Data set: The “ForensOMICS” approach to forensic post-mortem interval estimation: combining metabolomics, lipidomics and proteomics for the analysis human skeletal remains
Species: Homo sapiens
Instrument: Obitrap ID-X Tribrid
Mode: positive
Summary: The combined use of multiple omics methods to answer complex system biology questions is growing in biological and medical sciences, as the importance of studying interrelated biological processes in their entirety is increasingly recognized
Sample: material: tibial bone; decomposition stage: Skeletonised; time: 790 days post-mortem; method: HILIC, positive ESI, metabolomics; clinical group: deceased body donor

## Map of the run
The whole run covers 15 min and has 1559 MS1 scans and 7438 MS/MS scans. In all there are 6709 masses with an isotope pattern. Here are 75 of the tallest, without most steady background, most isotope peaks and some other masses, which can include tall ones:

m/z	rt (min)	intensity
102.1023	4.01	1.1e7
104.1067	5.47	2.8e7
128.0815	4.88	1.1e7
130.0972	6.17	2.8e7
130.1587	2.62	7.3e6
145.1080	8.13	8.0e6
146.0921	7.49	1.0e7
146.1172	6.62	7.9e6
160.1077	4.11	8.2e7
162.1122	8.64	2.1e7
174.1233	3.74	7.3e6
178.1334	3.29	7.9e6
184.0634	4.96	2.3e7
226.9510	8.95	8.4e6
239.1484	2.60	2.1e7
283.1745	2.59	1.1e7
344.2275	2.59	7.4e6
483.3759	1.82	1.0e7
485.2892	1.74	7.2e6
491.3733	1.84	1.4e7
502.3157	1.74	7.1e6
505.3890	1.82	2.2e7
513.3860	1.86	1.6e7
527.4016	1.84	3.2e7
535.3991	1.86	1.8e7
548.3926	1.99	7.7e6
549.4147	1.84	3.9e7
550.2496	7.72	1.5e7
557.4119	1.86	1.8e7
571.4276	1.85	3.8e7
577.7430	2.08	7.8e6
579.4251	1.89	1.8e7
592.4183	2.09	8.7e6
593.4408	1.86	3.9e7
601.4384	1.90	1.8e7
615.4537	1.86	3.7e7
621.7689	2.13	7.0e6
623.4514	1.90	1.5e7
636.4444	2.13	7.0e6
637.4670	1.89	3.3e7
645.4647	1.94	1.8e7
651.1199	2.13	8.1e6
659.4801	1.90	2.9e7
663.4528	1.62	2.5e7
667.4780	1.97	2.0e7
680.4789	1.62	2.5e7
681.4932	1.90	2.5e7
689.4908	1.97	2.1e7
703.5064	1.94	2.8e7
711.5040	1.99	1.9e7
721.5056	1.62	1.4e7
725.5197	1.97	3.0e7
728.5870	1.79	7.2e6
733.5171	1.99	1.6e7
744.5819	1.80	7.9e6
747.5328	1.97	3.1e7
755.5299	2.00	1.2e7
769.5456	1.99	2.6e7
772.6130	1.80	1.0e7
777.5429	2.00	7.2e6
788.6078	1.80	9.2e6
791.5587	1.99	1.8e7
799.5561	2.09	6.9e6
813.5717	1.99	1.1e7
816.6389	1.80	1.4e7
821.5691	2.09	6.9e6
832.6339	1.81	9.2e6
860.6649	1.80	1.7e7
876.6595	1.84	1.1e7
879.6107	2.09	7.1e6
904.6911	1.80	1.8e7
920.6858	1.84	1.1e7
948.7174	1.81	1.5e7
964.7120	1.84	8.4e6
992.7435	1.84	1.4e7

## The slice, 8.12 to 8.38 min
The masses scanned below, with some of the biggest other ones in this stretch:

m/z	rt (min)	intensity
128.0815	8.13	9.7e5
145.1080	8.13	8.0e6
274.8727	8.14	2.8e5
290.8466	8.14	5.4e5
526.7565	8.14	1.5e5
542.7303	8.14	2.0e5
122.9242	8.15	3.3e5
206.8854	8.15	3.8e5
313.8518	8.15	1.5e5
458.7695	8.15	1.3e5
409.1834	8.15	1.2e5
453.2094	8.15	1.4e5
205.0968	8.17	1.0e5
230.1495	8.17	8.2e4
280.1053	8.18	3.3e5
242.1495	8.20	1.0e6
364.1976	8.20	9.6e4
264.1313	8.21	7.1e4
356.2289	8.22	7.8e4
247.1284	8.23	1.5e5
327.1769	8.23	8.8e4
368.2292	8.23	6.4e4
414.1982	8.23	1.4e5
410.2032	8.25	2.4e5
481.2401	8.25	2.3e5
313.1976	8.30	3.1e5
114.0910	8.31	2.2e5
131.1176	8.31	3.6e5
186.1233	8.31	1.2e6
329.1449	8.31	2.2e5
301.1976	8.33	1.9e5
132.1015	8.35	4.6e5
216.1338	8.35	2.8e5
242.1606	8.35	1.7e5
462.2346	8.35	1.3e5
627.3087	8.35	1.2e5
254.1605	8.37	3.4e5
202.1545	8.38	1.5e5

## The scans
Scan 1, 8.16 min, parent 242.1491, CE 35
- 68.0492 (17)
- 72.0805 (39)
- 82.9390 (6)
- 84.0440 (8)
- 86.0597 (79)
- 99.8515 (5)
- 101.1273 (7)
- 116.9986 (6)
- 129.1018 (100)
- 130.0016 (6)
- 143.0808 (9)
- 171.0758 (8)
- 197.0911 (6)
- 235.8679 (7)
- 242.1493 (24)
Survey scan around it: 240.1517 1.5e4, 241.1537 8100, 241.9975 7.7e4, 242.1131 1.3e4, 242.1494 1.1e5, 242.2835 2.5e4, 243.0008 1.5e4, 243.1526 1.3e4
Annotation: [M+H]+ of C11H19N3O3; probably O=C(NCC(=O)N1CCCC1)C1CC(O)CN1 or a near isomer. (p = 0.76) Likely class: Carboxylic acids and derivatives. The spectrum may be mixed.
Annotated peaks:
242.1493 C11H20N3O3+ precursor
197.0911 C9H13N2O3+ (loss of C2H7N)
171.0758 C7H11N2O3+ (loss of C4H9N)
143.0808 C6H11N2O2+ (loss of C5H9NO)
129.1018 C6H13N2O+
86.0597 C4H8NO+
84.0440 C4H6NO+
72.0805 C4H10N+
68.0492 C4H6N+

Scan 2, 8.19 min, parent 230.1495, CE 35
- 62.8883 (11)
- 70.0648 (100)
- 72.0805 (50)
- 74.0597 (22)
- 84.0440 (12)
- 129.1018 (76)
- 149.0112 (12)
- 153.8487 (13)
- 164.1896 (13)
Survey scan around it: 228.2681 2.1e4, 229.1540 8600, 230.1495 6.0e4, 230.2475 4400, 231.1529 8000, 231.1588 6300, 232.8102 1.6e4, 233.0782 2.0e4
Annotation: Likely formula C10H19N3O3 ([M+H]+, ion C10H20N3O3+). (p = 0.72). Likely class: Carboxylic acids and derivatives.
Annotated peaks:
129.1018 C6H13N2O+
84.0440 C4H6NO+
74.0597 C3H8NO+
72.0805 C4H10N+
70.0648 C4H8N+

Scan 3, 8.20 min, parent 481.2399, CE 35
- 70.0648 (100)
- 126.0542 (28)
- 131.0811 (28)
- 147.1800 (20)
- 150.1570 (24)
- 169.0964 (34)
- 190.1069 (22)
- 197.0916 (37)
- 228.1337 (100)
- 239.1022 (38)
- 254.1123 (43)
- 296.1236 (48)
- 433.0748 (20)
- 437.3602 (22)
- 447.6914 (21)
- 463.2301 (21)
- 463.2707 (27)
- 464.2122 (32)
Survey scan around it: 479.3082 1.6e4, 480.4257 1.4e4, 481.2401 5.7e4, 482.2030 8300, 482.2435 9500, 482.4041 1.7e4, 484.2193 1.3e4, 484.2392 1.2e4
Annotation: Likely formula C21H32N6O7 ([M+H]+, ion C21H33N6O7+). A better scan would help confirm this. (p = 0.85).
Annotated peaks:
464.2122 C21H30N5O7+ (loss of NH3)
296.1236 C13H18N3O5+
254.1123 C11H16N3O4+
228.1337 C10H18N3O3+
197.0916 C9H13N2O3+
190.1069 C8H16NO4+
169.0964 C8H13N2O2+
131.0811 C5H11N2O2+
126.0542 C6H8NO2+
70.0648 C4H8N+
Candidates for C21H32N6O7 [M+H]+, with the chance of each:
CC(NC(=O)C1CCCN1C(=O)CNC(=O)C1CC(O)CN1C(=O)C1CCCN1C=O)C(N)=O (in silico) (18%)
something else (82%)

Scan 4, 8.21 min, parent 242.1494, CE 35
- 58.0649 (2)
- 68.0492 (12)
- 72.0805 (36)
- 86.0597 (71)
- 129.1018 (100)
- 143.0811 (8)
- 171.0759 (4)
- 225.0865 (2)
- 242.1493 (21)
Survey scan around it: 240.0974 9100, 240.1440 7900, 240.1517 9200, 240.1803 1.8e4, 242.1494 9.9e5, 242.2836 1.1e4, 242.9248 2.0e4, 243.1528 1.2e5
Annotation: [M+H]+ of C11H19N3O3; probably O=C(NCC(=O)N1CCCC1)C1CC(O)CN1 or a near isomer. (p = 0.77). Likely class: Carboxylic acids and derivatives.
Annotated peaks:
242.1493 C11H20N3O3+ precursor
171.0759 C7H11N2O3+ (loss of C4H9N)
143.0811 C6H11N2O2+ (loss of C5H9NO)
129.1018 C6H13N2O+
86.0597 C4H8NO+
72.0805 C4H10N+
68.0492 C4H6N+

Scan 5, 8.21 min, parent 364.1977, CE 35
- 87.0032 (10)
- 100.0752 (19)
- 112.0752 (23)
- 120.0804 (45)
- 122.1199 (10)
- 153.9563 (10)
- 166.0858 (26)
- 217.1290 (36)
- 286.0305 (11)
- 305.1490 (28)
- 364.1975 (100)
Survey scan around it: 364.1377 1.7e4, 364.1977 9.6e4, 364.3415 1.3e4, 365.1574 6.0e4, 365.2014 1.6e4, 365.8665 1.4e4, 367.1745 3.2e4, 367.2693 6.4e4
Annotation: Not annotated.

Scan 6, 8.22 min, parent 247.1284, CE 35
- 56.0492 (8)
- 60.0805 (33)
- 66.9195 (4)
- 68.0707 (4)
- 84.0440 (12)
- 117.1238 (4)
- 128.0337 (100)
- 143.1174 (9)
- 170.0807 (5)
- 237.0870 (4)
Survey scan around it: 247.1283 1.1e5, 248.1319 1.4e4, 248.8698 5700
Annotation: Ion formula probably C10H19N2O5+. (p = 0.80).
Annotated peaks:
170.0807 C8H12NO3+ (loss of C2H7NO2)
143.1174 C7H15N2O+
128.0337 C5H6NO3+
84.0440 C4H6NO+
60.0805 C3H10N+
56.0492 C3H6N+

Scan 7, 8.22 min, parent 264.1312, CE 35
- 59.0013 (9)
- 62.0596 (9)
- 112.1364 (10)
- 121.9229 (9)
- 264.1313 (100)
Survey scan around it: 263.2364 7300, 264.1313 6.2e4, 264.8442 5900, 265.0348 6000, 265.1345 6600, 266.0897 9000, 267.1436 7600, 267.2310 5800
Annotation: Elutes with scan 1, and the two masses fit one molecule, C11H19N3O3, as [M+H]+ there and [M+Na]+ here. The ion is then C11H19N3NaO3+.

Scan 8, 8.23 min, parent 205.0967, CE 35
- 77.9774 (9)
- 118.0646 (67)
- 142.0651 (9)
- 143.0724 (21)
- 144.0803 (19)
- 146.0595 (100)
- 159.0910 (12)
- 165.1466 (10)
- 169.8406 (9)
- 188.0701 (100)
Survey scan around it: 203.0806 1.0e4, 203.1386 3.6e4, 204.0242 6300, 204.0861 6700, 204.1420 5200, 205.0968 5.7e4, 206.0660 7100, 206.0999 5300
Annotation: [M+H]+ of Tryptophan (C11H12N2O2); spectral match. NC(Cc1c[nH]c2ccccc12)C(=O)O. Belongs to Organoheterocyclic compounds > Indoles and derivatives.
Annotated peaks:
188.0701 C11H10NO2+ (loss of NH3)
159.0910 C10H11N2+ tryptophan immonium
146.0595 C9H8NO+ (loss of C2H5NO)
144.0803 C10H10N+ (loss of CH3NO2)
143.0724 C10H9N+•
142.0651 C10H8N+ (loss of CH5NO2)
118.0646 C8H8N+ from *c1c[nH]c2ccccc12

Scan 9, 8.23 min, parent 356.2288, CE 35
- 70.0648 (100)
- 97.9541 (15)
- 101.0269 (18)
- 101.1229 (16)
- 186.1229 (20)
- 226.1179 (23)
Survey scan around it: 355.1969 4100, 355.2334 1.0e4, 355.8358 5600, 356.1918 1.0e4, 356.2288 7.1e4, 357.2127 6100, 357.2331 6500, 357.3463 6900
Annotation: Unassigned.

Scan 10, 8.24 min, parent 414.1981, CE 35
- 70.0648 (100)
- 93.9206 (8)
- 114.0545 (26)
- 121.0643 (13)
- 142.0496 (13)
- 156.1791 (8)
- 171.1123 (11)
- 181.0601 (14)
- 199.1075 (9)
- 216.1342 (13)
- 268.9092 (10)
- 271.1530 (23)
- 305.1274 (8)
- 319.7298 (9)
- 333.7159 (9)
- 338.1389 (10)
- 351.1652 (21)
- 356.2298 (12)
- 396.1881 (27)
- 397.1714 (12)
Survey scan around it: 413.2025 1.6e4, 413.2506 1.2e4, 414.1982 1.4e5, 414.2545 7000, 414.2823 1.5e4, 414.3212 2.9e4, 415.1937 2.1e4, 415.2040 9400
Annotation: Neutral losses: NH3 to 397.1714.

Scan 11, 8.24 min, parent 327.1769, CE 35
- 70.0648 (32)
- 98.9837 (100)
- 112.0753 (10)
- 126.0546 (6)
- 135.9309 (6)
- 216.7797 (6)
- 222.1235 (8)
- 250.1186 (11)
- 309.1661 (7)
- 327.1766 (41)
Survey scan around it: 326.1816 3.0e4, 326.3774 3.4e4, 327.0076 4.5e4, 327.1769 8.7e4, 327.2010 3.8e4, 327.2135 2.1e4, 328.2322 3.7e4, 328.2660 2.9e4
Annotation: No confident match or formula. The spectrum may be mixed.

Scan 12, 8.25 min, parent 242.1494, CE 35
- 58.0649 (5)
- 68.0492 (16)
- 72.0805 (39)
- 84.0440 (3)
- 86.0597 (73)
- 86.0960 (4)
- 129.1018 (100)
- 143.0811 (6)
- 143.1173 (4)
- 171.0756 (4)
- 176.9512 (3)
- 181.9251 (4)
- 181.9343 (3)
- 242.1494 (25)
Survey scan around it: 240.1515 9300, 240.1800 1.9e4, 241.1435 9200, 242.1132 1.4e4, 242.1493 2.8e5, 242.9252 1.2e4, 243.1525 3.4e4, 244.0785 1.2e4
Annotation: [M+H]+ of C11H19N3O3; probably O=C(NCC(=O)N1CCCC1)C1CC(O)CN1 or a near isomer. (p = 0.77). Likely class: Carboxylic acids and derivatives.
Annotated peaks:
242.1494 C11H20N3O3+ precursor
171.0756 C7H11N2O3+ (loss of C4H9N)
143.0811 C6H11N2O2+ (loss of C5H9NO)
129.1018 C6H13N2O+
86.0960 C5H12N+
86.0597 C4H8NO+
72.0805 C4H10N+
68.0492 C4H6N+
58.0649 C3H8N+

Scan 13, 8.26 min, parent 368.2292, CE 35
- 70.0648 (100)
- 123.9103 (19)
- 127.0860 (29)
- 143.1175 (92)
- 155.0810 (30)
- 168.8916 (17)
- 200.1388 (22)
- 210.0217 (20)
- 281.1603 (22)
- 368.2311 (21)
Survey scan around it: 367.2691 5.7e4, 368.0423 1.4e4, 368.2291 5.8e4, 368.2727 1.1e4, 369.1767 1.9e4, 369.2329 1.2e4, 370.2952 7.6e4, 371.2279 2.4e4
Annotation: Unassigned.

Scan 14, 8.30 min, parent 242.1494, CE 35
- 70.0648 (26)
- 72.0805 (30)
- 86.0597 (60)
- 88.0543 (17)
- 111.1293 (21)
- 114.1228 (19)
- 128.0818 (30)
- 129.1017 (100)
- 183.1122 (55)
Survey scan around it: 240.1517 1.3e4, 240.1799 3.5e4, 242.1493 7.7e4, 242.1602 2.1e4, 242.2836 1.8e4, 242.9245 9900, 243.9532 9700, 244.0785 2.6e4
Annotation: Likely formula C11H19N3O3 ([M+H]+, ion C11H20N3O3+). (p = 0.72). Likely class: Carboxylic acids and derivatives.
Annotated peaks:
183.1122 C9H15N2O2+ (loss of C2H5NO)
129.1017 C6H13N2O+
128.0818 C5H10N3O+
86.0597 C4H8NO+
72.0805 C4H10N+
70.0648 C4H8N+

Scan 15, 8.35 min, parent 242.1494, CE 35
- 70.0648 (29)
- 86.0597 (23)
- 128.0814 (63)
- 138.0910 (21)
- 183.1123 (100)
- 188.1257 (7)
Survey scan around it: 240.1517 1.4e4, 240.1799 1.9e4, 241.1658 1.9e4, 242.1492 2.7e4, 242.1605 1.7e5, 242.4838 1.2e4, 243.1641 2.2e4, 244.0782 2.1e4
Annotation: Ion formula probably C11H20N3O3+. (p = 0.81) Likely class: Carboxylic acids and derivatives. The spectrum may be mixed.
Annotated peaks:
183.1123 C9H15N2O2+ (loss of C2H5NO)
138.0910 C8H12NO+
128.0814 C5H10N3O+
86.0597 C4H8NO+
70.0648 C4H8N+

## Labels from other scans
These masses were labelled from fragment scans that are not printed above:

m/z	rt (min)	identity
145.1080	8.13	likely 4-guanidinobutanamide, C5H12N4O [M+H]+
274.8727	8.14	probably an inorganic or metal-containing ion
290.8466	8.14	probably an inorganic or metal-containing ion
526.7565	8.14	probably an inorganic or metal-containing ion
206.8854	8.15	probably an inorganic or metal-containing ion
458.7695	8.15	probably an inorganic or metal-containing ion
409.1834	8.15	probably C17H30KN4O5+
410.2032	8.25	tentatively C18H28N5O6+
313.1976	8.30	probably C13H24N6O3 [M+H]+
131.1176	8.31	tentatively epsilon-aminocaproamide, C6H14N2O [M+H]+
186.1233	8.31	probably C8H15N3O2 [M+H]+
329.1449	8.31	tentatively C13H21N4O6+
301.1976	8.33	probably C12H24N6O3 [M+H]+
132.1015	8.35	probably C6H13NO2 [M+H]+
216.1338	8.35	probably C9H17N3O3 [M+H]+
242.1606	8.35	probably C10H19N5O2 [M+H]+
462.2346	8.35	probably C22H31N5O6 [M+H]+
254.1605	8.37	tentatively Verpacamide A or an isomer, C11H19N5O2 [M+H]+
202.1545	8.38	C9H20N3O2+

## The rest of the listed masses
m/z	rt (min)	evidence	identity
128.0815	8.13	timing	probably [M+H-NH3]+ of the molecule that gives 145.1080 (likely 4-guanidinobutanamide)
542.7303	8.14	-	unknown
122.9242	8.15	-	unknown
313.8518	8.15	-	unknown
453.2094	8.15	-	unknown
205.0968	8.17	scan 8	putatively Tryptophan, C11H12N2O2 [M+H]+
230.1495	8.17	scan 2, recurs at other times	probably C10H19N3O3 [M+H]+ (perhaps background, or a peak's tail)
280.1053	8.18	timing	probably [M+K]+ of the molecule that gives 242.1495 (likely O=C(NCC(=O)N1CCCC1)C1CC(O)CN1 or an isomer)
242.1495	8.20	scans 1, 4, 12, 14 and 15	likely O=C(NCC(=O)N1CCCC1)C1CC(O)CN1 or an isomer, C11H19N3O3 [M+H]+ (the spectrum may be mixed)
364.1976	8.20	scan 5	unknown
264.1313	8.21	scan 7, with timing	probably [M+Na]+ of the molecule that gives 242.1495 (likely O=C(NCC(=O)N1CCCC1)C1CC(O)CN1 or an isomer)
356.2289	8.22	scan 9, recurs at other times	unknown (perhaps background, or a peak's tail)
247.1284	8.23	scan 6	tentatively C10H19N2O5+
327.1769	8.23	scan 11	unknown
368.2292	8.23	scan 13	unknown
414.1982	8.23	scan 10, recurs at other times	unknown (perhaps background, or a peak's tail)
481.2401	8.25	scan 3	probably C21H32N6O7 [M+H]+
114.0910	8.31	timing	probably [M+H-NH3]+ of the molecule that gives 131.1176 (tentatively epsilon-aminocaproamide)
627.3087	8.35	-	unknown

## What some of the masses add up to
- At 8.13 min, 2 masses probably come from one molecule, likely 4-guanidinobutanamide (C5H12N4O): 145.1080 [M+H]+ and 128.0815 [M+H-NH3]+.
- At 8.20 min, 3 masses probably come from one molecule, likely O=C(NCC(=O)N1CCCC1)C1CC(O)CN1 or an isomer (C11H19N3O3): 242.1495 [M+H]+, 264.1313 [M+Na]+ and 280.1053 [M+K]+.
- At 8.31 min, 2 masses probably come from one molecule, tentatively epsilon-aminocaproamide (C6H14N2O): 131.1176 [M+H]+ and 114.0910 [M+H-NH3]+.